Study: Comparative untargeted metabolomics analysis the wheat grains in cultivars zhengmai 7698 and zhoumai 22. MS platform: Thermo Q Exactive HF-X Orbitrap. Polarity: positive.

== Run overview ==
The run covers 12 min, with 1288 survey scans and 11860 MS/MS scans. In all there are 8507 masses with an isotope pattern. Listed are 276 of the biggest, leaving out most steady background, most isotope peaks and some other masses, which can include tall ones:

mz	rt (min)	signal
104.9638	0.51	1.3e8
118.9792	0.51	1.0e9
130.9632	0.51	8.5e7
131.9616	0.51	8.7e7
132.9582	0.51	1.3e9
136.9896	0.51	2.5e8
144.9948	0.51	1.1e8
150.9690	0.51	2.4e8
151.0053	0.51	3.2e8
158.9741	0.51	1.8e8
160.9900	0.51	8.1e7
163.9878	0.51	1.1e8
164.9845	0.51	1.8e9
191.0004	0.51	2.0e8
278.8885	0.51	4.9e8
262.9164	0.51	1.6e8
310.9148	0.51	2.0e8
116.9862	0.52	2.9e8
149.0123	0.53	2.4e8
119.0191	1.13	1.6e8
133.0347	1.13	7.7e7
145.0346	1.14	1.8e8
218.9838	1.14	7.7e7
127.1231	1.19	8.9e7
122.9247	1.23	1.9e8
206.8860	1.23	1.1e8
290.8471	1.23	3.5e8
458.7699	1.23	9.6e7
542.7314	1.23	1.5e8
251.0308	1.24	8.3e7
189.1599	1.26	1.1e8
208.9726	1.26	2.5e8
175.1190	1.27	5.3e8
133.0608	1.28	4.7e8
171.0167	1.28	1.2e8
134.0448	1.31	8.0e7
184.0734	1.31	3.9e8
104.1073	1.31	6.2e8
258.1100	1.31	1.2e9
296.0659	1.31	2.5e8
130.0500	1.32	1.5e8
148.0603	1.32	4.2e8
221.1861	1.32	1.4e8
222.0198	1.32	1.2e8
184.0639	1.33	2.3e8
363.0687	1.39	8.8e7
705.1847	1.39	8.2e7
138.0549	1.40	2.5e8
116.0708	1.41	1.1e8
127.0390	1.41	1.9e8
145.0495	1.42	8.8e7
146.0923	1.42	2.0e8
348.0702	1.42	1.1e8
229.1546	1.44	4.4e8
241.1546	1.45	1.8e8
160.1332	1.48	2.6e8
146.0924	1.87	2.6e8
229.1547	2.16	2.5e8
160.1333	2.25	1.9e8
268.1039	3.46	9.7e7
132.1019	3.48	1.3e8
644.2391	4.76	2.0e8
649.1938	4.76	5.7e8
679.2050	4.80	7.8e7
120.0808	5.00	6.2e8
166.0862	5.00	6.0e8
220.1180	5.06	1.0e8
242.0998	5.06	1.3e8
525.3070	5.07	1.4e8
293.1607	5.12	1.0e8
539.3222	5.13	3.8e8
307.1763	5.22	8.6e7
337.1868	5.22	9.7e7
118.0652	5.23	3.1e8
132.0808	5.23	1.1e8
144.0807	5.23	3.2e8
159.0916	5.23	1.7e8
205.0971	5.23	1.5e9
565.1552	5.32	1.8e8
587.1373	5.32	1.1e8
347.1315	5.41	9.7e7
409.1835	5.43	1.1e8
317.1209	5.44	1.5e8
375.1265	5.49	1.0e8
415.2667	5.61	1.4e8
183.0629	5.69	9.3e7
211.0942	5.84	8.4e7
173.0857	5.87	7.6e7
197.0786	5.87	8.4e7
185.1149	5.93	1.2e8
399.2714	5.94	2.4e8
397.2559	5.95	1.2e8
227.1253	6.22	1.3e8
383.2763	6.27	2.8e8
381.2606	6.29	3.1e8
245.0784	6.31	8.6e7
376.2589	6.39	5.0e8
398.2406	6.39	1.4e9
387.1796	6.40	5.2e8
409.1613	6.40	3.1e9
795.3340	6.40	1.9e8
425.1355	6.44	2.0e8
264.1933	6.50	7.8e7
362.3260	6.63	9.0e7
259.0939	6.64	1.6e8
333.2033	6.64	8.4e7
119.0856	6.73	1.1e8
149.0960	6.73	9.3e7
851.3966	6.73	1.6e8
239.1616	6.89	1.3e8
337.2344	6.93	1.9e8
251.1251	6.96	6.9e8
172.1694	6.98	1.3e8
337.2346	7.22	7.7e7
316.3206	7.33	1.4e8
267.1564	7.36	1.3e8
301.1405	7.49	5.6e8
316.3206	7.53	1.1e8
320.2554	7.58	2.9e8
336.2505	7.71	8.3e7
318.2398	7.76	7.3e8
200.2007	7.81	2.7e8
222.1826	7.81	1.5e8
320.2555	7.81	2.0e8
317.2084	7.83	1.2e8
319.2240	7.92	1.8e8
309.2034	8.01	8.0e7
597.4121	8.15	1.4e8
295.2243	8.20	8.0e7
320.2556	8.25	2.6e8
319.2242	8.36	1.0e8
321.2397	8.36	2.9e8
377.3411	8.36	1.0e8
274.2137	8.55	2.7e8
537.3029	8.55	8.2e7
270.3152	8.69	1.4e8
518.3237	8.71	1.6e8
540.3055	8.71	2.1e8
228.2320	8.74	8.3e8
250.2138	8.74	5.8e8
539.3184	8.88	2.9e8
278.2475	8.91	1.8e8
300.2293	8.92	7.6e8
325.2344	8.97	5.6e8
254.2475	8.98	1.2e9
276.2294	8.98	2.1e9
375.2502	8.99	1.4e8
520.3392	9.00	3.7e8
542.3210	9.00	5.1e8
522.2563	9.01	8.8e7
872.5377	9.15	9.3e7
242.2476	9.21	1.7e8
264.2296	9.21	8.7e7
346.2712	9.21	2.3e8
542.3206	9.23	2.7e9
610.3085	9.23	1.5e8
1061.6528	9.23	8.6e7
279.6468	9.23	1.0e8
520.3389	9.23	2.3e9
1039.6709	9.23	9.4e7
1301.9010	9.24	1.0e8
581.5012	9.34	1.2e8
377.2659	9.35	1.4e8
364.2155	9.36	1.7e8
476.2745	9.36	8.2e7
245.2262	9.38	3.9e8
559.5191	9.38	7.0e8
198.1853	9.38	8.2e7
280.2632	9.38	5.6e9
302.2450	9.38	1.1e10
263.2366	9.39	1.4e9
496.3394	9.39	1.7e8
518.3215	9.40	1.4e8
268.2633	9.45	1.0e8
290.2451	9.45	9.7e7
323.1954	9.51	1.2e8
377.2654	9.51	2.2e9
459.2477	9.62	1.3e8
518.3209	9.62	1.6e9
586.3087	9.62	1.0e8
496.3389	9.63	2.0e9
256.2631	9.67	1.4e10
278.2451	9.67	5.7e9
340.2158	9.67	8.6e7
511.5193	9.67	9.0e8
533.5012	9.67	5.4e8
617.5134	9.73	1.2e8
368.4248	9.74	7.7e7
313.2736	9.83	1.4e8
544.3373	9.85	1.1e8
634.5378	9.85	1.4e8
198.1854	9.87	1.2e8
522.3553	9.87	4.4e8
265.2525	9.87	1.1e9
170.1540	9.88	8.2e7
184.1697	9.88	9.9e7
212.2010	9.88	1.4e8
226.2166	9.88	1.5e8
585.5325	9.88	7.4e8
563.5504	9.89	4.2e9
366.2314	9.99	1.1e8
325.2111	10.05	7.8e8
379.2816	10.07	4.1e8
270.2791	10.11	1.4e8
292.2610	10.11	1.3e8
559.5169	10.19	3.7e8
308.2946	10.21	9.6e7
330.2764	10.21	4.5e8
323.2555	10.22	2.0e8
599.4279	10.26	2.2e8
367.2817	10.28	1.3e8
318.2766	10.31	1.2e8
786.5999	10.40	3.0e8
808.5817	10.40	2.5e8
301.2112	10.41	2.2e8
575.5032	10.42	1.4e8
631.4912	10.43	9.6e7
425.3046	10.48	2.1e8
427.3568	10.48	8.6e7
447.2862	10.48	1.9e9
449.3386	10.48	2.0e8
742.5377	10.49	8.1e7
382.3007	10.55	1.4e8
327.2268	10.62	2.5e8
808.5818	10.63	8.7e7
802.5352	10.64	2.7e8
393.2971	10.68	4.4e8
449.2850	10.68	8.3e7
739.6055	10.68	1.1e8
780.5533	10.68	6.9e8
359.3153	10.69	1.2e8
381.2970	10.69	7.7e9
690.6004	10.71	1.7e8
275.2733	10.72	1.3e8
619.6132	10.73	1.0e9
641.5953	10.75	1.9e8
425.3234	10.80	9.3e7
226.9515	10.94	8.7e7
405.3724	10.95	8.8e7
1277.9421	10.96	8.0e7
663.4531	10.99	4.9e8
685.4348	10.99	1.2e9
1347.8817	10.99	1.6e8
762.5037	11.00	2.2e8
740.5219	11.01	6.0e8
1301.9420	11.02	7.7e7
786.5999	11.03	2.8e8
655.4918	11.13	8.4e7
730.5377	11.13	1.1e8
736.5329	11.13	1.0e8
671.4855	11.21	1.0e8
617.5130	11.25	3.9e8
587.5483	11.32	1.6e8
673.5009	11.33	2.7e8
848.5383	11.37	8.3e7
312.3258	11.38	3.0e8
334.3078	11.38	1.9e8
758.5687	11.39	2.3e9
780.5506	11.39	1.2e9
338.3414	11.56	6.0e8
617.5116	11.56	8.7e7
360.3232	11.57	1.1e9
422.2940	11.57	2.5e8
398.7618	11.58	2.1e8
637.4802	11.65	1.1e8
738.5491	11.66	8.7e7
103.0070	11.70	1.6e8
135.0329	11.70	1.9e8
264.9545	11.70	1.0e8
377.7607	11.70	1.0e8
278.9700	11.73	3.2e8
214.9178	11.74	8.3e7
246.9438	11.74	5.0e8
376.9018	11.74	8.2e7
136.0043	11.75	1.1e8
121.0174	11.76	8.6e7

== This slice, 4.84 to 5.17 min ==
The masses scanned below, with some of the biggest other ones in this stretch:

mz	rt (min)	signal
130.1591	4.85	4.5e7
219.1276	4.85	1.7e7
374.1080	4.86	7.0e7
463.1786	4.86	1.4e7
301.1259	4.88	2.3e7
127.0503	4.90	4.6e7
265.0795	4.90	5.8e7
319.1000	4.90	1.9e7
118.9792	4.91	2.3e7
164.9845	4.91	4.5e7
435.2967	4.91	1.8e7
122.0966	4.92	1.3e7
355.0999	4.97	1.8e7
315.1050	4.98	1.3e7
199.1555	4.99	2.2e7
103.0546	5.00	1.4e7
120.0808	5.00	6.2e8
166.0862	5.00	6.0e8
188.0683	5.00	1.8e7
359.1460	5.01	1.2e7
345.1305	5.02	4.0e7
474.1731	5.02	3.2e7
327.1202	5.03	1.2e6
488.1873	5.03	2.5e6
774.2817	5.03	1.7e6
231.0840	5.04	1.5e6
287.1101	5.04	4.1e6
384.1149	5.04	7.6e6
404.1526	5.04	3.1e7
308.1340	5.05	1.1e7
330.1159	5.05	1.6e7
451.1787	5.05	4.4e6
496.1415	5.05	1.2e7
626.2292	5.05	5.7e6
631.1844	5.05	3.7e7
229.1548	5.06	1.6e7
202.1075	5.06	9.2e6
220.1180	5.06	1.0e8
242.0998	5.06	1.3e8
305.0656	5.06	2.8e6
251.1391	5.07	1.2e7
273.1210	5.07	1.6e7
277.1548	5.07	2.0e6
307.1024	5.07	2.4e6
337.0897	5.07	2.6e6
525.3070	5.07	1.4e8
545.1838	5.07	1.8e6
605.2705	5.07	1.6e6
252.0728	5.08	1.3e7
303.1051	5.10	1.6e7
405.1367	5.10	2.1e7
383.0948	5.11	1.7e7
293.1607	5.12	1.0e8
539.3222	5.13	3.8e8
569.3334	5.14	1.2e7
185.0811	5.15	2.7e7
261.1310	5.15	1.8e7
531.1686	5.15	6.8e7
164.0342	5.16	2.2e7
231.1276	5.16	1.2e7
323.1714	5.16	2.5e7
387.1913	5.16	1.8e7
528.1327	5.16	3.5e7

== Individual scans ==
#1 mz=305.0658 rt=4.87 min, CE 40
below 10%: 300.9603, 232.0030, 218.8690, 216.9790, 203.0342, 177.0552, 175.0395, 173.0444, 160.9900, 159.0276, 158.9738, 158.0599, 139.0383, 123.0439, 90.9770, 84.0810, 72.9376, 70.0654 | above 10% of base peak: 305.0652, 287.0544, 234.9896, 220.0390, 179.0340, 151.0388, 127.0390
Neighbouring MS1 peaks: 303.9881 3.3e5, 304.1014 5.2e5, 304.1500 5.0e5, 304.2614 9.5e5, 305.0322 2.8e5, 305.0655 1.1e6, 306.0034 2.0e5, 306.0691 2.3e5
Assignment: Ion C15H13O7+, likely [M+H]+ of C15H12O7; structure open. Estimated probability 0.95.
Chance of each structure for C15H12O7 [M+H]+: O=C1c2c(O)cc(O)cc2OC(c2c(O)cccc2O)C1O (0.07); OC1=Cc2c(O)cc(O)cc2OC1(O)c1ccc(O)c(O)c1 (0.06); Oc1cc(O)c2c(c1)OC1c3c(O)cc(O)cc3OC2C1O (in silico) (0.04); O=C1c2c(O)cc(O)cc2OCC1c1c(O)cc(O)cc1O (in silico) (0.03); none of these (0.80)
Fragment ions: 123.0439 C7H7O2+; 127.0390 C6H7O3+; 151.0388 C8H7O3+; 173.0444 C7H9O5+; 175.0395 C10H7O3+; 179.0340 C9H7O4+; 203.0342 C11H7O4+; 305.0652 C15H13O7+ precursor

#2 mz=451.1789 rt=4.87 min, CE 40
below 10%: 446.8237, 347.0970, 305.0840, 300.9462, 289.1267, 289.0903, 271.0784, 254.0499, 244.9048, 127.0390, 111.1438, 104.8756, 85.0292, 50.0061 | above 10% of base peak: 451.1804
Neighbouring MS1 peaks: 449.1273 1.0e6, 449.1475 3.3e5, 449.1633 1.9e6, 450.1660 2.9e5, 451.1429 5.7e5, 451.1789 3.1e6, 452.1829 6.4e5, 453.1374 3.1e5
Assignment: Tentative composition C17H32NaO12+. Estimated probability 0.61.
Chance of each structure for C17H32O12 [M+Na]+: CCC(O)CCOC1OC(CO)C(OC2OC(CO)C(O)C(O)C2O)C(O)C1O (0.12); CC(CCOC1OC(CO)C(O)C(O)C1O)COC1OC(CO)C(O)C(O)C1O (0.04); none of these (0.84)
Fragment ions: 85.0292 C4H5O2+; 127.0390 C6H7O3+; 271.0784 C10H16NaO7+; 289.0903 C10H18NaO8+; 289.1267 C11H22NaO7+; 305.0840 C10H18NaO9+; 451.1804 C17H32NaO12+ precursor

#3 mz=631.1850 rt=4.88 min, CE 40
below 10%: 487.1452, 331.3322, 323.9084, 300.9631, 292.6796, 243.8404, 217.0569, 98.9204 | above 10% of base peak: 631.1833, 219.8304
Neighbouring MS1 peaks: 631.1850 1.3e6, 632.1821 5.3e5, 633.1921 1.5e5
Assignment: Tentative composition C25H36NaO17+. A better scan would help confirm this.

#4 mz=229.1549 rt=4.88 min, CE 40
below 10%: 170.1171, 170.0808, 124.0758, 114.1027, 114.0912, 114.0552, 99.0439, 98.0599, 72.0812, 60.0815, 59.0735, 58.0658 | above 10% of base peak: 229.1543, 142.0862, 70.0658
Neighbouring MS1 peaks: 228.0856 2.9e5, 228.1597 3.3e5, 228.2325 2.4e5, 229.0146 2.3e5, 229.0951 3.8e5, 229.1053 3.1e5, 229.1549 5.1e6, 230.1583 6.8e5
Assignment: Tentatively Tmap, CC(C(=O)N1CCCC1C(=O)[O-])[N+](C)(C)C (C11H21N2O3, [M]+). Estimated probability 0.69.
Chance of each structure for C11H20N2O3 [M]+: Tmap, CC(C(=O)N1CCCC1C(=O)[O-])[N+](C)(C)C (0.69); none of these (0.31)
Fragment ions: 58.0658 C3H8N+; 60.0815 C3H10N+; 70.0658 C4H8N+; 99.0439 C5H7O2+; 114.0552 C5H8NO2+; 114.0912 C6H12NO+; 124.0758 C7H10NO+; 142.0862 C7H12NO2+; 170.0808 C8H12NO3+; 170.1171 C9H16NO2+; 229.1543 C11H21N2O3+ precursor

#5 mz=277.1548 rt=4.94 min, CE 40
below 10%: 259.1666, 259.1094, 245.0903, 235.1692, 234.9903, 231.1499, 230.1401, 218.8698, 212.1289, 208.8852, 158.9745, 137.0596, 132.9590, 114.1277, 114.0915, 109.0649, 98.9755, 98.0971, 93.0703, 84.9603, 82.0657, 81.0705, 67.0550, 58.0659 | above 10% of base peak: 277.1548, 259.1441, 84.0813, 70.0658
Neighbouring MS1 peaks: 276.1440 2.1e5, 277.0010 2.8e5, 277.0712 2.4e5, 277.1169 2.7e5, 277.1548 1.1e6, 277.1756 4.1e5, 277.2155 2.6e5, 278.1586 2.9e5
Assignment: Tentative composition C15H21N2O3+. A better scan would help confirm this. Estimated probability 0.70. The spectrum may be mixed.
Fragment ions: 58.0659 C3H8N+; 67.0550 C5H7+; 70.0658 C4H8N+; 81.0705 C6H9+; 82.0657 C5H8N+; 84.0813 C5H10N+; 93.0703 C7H9+; 98.0971 C6H12N+; 109.0649 C7H9O+; 114.0915 C6H12NO+; 114.1277 C7H16N+; 137.0596 C8H9O2+; 212.1289 C11H18NO3+; 231.1499 C14H19N2O+; 259.1441 C15H19N2O2+; 277.1548 C15H21N2O3+ precursor

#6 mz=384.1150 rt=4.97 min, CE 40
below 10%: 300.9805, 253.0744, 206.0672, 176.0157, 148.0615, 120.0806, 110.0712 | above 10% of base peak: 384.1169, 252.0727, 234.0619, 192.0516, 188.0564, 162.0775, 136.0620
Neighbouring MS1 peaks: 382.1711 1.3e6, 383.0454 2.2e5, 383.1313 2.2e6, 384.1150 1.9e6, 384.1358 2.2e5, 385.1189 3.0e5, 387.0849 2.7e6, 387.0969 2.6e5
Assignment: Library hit: S-N6-succinyladenosine; C14H17N5O8; [M+H]+; O=C(O)CC(Nc1ncnc2c1ncn2C1OC(CO)C(O)C1O)C(=O)O. Stereochemistry is not determined.
Fragment ions: 136.0620 C5H6N5+ protonated adenine; 384.1169 C14H18N5O8+ precursor

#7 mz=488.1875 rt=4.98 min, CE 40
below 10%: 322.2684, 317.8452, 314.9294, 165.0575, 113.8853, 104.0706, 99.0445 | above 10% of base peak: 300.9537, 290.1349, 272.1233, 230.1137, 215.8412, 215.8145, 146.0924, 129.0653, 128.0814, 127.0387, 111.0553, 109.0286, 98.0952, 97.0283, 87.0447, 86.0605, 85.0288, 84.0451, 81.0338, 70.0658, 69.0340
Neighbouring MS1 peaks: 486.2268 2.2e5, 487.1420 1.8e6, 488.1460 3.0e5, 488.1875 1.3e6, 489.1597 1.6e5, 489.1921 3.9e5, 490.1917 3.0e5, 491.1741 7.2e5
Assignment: By mass alone: 146.0924 C5H12N3O2+, 111.0553 C5H7N2O+, 109.0286 C6H5O2+, 104.0706 C4H10NO2+, 99.0445 C5H7O2+, 87.0447 C4H7O2+, 86.0605 C4H8NO+, 85.0288 C4H5O2+, 84.0451 C4H6NO+, 81.0338 C5H5O+, 70.0658 C4H8N+, 69.0340 C4H5O+.

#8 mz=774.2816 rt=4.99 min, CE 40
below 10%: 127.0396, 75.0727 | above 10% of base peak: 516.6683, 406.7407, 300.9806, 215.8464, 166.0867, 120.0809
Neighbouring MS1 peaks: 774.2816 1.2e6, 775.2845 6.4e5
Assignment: By mass alone: 127.0396 C6H7O3+, 120.0809 C8H10N+.

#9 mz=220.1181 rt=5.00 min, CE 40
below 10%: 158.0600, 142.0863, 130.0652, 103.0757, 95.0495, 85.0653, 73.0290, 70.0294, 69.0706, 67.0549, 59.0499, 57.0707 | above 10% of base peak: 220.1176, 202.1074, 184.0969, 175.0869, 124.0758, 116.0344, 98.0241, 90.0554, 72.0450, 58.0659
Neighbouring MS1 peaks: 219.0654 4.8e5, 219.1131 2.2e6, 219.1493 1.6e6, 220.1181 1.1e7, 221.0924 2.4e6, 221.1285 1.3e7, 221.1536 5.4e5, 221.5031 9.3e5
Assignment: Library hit: pantothenic acid; C9H17NO5; [M+H]+; CC(C)(CO)C(O)C(=O)NCCC(=O)O. Stereochemistry is not determined.
Fragment ions: 57.0707 C4H9+; 59.0499 C3H7O+; 67.0549 C5H7+; 69.0706 C5H9+; 70.0294 C3H4NO+; 72.0450 C3H6NO+; 73.0290 C3H5O2+; 85.0653 C5H9O+; 90.0554 C3H8NO2+; 95.0495 C6H7O+; 98.0241 C4H4NO2+; 103.0757 C5H11O2+ (*C(O)C(C)(C)CO); 116.0344 C4H6NO3+ (*C(=O)NCCC(=O)O); 124.0758 C7H10NO+; 142.0863 C7H12NO2+; 184.0969 C9H14NO3+; 202.1074 C9H16NO4+; 220.1176 C9H18NO5+ precursor

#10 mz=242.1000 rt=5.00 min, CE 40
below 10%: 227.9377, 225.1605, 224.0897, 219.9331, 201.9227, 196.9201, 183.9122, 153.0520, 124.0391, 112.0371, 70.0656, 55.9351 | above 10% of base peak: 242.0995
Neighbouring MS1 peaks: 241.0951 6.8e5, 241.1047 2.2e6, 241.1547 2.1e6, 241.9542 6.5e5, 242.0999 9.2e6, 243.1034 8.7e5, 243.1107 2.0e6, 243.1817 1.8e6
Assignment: Elutes with scan 9, and together they fit one molecule, C9H17NO5, as [M+H]+ there and [M+Na]+ here. [M+Na]+ of C9H17NO5; probably pantothenic acid, CC(C)(CO)C(O)C(=O)NCCC(=O)O or a near isomer. Estimated probability 0.71.
Chance of each structure for C9H17NO5 [M+Na]+: pantothenic acid, CC(C)(CO)C(O)C(=O)NCCC(=O)O (0.49); none of these (0.51)
Fragment ions: 70.0656 C4H8N+; 112.0371 C3H7NNaO2+; 124.0391 C6H6NO2+; 153.0520 C6H10NaO3+; 224.0897 C9H15NNaO4+; 242.0995 C9H17NNaO5+ precursor

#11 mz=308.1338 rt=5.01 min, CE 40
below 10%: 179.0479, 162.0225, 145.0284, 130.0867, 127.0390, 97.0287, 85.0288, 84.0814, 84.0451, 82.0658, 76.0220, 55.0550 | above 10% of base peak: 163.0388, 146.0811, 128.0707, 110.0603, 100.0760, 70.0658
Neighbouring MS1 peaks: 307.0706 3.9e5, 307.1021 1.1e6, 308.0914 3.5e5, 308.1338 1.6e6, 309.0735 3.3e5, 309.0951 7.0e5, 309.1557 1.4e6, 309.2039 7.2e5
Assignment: Ion C12H22NO8+, likely [M+H]+ of C12H21NO8; structure open. Estimated probability 0.93.
Fragment ions: 55.0550 C4H7+; 70.0658 C4H8N+; 82.0658 C5H8N+; 84.0814 C5H10N+; 85.0288 C4H5O2+; 100.0760 C5H10NO+; 110.0603 C6H8NO+; 128.0707 C6H10NO2+; 146.0811 C6H12NO3+; 163.0388 C9H7O3+

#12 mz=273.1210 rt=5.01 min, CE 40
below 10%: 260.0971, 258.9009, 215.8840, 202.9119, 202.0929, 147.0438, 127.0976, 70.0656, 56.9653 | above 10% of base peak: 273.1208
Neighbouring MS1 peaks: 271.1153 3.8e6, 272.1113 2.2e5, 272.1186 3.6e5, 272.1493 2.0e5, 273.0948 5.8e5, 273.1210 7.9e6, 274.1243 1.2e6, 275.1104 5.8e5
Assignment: Tentative composition C13H18N2NaO3+. A better scan would help confirm this.

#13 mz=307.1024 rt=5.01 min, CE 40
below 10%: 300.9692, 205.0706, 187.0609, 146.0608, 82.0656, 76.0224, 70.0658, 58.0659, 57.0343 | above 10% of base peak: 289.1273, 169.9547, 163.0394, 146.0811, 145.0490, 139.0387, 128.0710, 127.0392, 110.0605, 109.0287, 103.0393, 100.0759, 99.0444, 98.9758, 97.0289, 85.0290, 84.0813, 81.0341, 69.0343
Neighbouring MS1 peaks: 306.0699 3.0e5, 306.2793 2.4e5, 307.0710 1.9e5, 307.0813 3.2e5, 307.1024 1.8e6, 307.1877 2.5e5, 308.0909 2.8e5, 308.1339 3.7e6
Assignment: Neutral losses: C6H10O5 to 145.0490, C6H12O6 to 127.0392. By mass alone: 146.0811 C6H12NO3+, 128.0710 C6H10NO2+, 127.0392 C6H7O3+, 110.0605 C6H8NO+, 109.0287 C6H5O2+, 103.0393 C4H7O3+, 100.0759 C5H10NO+, 99.0444 C5H7O2+, 97.0289 C5H5O2+, 85.0290 C4H5O2+, 84.0813 C5H10N+, 82.0656 C5H8N+, 81.0341 C5H5O+, 70.0658 C4H8N+, 69.0343 C4H5O+, 58.0659 C3H8N+, 57.0343 C3H5O+.

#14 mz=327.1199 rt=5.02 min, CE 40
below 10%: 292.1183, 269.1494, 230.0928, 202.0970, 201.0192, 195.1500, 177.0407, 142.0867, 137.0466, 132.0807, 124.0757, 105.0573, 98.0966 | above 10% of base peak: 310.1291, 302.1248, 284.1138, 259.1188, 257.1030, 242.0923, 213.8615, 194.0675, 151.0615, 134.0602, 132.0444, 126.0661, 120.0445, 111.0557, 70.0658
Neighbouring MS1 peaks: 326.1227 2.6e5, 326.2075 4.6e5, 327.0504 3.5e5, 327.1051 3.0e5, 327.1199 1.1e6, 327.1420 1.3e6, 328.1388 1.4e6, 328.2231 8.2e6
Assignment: By mass alone: 142.0867 C7H12NO2+, 126.0661 C5H8N3O+, 111.0557 C5H7N2O+, 98.0966 C6H12N+, 70.0658 C4H8N+. The spectrum may be mixed.

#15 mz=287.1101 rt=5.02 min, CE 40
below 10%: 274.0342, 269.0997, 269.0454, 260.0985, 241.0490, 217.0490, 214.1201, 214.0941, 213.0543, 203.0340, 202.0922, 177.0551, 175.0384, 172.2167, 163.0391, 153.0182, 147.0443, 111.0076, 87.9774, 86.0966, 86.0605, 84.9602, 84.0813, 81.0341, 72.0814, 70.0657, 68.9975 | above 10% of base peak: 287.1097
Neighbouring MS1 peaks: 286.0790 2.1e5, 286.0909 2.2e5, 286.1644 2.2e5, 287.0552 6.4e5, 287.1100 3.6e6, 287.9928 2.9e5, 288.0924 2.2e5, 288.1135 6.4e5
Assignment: Neutral losses: H2O to 269.0997. By mass alone: 86.0966 C5H12N+, 86.0605 C4H8NO+, 84.0813 C5H10N+, 81.0341 C5H5O+, 72.0814 C4H10N+, 70.0657 C4H8N+.

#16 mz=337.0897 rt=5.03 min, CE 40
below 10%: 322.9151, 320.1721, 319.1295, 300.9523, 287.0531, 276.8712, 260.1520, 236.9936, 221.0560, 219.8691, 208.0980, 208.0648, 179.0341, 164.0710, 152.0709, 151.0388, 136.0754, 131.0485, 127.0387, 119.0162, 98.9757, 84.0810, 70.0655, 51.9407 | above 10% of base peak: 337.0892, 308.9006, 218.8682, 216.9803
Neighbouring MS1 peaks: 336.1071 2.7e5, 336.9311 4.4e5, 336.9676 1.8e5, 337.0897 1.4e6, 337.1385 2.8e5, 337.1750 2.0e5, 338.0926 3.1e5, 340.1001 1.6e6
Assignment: By mass alone: 152.0709 C8H10NO2+, 84.0810 C5H10N+, 70.0655 C4H8N+.

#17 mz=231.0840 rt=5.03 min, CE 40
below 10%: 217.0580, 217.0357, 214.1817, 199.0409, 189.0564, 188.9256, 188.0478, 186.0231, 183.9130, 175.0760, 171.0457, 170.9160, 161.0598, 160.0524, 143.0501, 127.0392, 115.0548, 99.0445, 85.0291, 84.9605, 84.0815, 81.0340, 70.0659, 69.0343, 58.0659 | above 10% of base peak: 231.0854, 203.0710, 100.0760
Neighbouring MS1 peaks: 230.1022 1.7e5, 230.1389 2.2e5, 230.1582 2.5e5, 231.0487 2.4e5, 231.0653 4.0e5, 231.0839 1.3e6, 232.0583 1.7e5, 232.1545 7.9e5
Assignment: By mass alone: 115.0548 C9H7+, 100.0760 C5H10NO+, 84.0815 C5H10N+, 81.0340 C5H5O+, 69.0343 C4H5O+, 58.0659 C3H8N+.

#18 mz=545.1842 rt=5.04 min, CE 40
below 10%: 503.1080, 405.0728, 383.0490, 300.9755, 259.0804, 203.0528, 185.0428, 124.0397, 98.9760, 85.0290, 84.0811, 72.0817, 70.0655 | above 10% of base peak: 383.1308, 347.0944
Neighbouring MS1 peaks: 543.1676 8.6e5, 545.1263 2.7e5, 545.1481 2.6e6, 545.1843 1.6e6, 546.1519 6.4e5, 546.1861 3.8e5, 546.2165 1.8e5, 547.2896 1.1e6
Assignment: Ion C22H34NaO14+, likely [M+Na]+ of C22H34O14; structure open. Estimated probability 0.91.
Fragment ions: 85.0290 C4H5O2+; 203.0528 C6H12NaO6+; 259.0804 C9H16NaO7+; 347.0944 C12H20NaO10+; 383.1308 C16H24NaO9+

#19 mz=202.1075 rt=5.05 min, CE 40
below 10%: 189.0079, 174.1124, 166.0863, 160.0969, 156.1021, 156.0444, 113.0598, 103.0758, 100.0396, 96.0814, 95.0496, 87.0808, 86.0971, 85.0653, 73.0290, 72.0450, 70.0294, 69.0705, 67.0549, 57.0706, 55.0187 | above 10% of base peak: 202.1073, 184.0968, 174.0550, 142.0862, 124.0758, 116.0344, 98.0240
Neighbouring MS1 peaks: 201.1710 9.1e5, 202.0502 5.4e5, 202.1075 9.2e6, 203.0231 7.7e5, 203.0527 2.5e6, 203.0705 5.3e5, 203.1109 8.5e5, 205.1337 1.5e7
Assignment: Appears at about the same time as scan 9, and the two masses fit one molecule, C9H17NO5, as [M+H]+ there and [M+H-H2O]+ here. The ion is then C9H16NO4+.
Fragment ions: 55.0187 C3H3O+; 57.0706 C4H9+; 67.0549 C5H7+; 69.0705 C5H9+; 70.0294 C3H4NO+; 72.0450 C3H6NO+; 73.0290 C3H5O2+; 85.0653 C5H9O+; 86.0971 C5H12N+; 87.0808 C5H11O+; 95.0496 C6H7O+; 96.0814 C6H10N+; 98.0240 C4H4NO2+; 100.0396 C4H6NO2+; 103.0758 C5H11O2+; 113.0598 C6H9O2+; 116.0344 C4H6NO3+; 124.0758 C7H10NO+; 142.0862 C7H12NO2+; 156.1021 C8H14NO2+; 160.0969 C7H14NO3+; 166.0863 C9H12NO2+; 174.1124 C8H16NO3+; 184.0968 C9H14NO3+; 202.1073 C9H16NO4+ precursor

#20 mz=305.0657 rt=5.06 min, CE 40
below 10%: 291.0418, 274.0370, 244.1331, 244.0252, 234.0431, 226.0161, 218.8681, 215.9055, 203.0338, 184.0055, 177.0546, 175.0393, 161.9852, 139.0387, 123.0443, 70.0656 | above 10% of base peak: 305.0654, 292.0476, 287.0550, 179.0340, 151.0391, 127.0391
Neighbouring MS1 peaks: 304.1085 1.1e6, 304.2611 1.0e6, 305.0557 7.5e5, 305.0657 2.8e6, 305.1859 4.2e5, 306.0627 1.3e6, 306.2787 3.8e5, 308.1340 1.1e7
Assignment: Ion C15H13O7+, likely [M+H]+ of C15H12O7; structure open. Estimated probability 0.97.
Fragment ions: 123.0443 C7H7O2+; 127.0391 C6H7O3+; 139.0387 C7H7O3+; 151.0391 C8H7O3+; 175.0393 C10H7O3+; 177.0546 C10H9O3+; 179.0340 C9H7O4+; 203.0338 C11H7O4+; 287.0550 C15H11O6+; 305.0654 C15H13O7+ precursor

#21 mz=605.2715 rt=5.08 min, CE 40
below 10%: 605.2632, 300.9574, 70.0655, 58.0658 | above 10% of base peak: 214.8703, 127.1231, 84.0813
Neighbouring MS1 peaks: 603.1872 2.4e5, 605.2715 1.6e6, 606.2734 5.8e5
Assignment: By mass alone: 127.1231 C7H15N2+, 84.0813 C5H10N+.

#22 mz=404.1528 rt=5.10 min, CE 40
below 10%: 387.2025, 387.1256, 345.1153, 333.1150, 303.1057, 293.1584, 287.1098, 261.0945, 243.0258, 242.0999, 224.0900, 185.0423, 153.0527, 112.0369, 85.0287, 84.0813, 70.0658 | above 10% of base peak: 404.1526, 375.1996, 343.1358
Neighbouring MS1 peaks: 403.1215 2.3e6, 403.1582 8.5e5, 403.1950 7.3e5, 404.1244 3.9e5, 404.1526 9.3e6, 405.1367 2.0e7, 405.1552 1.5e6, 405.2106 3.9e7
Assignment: The ion is C15H27NNaO10+. Estimated probability 0.99.
Fragment ions: 70.0658 C4H8N+; 84.0813 C5H10N+; 85.0287 C4H5O2+; 112.0369 C3H7NNaO2+; 153.0527 C6H10NaO3+; 185.0423 C6H10NaO5+; 224.0900 C9H15NNaO4+; 242.0999 C9H17NNaO5+; 261.0945 C9H18NaO7+; 287.1098 C11H20NaO7+; 303.1057 C11H20NaO8+; 333.1150 C12H22NaO9+; 343.1358 C14H24NaO8+; 345.1153 C13H22NaO9+; 387.1256 C15H24NaO10+; 404.1526 C15H27NNaO10+ precursor

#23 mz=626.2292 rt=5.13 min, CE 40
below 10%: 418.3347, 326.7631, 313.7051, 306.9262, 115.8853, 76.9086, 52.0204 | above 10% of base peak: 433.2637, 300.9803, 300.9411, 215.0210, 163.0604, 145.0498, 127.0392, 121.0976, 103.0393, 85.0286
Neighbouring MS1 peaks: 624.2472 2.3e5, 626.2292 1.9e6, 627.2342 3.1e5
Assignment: Tentative composition C25H40NO17+. Estimated probability 0.70.
Fragment ions: 85.0286 C4H5O2+; 103.0393 C4H7O3+; 127.0392 C6H7O3+; 145.0498 C6H9O4+; 163.0604 C6H11O5+

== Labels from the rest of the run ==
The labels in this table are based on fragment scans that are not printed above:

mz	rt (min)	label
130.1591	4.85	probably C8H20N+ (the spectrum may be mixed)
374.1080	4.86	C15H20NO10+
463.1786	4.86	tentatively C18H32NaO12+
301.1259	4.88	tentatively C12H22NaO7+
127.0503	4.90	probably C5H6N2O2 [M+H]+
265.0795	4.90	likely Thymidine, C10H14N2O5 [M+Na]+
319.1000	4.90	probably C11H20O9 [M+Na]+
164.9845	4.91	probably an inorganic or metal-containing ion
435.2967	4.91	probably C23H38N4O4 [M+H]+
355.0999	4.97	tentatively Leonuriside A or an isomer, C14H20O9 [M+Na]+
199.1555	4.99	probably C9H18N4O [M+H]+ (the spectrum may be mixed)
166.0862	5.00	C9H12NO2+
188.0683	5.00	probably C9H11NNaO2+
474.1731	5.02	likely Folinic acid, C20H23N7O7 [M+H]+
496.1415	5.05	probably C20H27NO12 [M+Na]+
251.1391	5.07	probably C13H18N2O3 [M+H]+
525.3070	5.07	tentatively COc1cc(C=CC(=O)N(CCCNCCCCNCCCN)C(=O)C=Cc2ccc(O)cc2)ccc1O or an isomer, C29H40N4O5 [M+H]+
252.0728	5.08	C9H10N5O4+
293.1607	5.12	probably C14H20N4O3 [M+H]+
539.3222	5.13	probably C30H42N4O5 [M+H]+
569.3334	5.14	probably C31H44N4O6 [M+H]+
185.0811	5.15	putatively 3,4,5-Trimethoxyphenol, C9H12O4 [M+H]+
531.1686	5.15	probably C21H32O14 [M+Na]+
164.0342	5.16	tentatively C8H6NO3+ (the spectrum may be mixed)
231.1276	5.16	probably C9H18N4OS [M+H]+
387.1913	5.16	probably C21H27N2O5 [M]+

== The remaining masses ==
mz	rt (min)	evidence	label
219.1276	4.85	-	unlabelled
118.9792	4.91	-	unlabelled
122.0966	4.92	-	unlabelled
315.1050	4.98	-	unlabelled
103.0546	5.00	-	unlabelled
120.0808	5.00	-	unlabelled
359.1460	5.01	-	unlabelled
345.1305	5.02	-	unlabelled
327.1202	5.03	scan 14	unlabelled
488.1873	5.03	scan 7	unlabelled
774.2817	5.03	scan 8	unlabelled
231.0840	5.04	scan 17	unlabelled
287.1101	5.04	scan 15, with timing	probably an in-source fragment of the molecule that gives 404.1526 (C15H27NNaO10+)
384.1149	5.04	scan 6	putatively S-N6-succinyladenosine, C14H17N5O8 [M+H]+
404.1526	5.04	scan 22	C15H27NNaO10+
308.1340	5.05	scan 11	probably C12H21NO8 [M+H]+
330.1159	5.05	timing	probably [M+Na]+ of the molecule that gives 308.1340 (C12H21NO8)
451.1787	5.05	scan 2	tentatively C17H32NaO12+
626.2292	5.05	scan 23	tentatively C25H40NO17+
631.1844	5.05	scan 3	tentatively C25H36NaO17+
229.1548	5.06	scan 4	tentatively Tmap, C11H21N2O3 [M]+
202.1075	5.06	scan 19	C9H16NO4+
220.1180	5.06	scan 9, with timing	probably [M+H]+ of the molecule that gives 242.0998 (likely pantothenic acid or an isomer)
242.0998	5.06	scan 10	likely pantothenic acid or an isomer, C9H17NO5 [M+Na]+
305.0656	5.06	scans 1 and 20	probably C15H12O7 [M+H]+
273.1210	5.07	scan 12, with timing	probably [M+Na]+ of the molecule that gives 251.1391 (C13H18N2O3)
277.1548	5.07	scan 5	tentatively C15H21N2O3+ (the spectrum may be mixed)
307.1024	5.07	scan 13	unlabelled
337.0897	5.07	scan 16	unlabelled
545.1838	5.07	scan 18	probably C22H34O14 [M+Na]+
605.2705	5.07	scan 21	unlabelled
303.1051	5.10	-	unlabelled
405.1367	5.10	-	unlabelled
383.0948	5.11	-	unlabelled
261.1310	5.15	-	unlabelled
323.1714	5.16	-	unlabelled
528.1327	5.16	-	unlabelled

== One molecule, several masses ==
- At 5.05 min, 2 masses probably come from one molecule, C12H21NO8: 308.1340 [M+H]+ and 330.1159 [M+Na]+.
- At 5.06 min, 2 masses probably come from one molecule, likely pantothenic acid or an isomer (C9H17NO5): 242.0998 [M+Na]+ and 220.1180 [M+H]+.
- At 5.07 min, 2 masses probably come from one molecule, C13H18N2O3: 251.1391 [M+H]+ and 273.1210 [M+Na]+.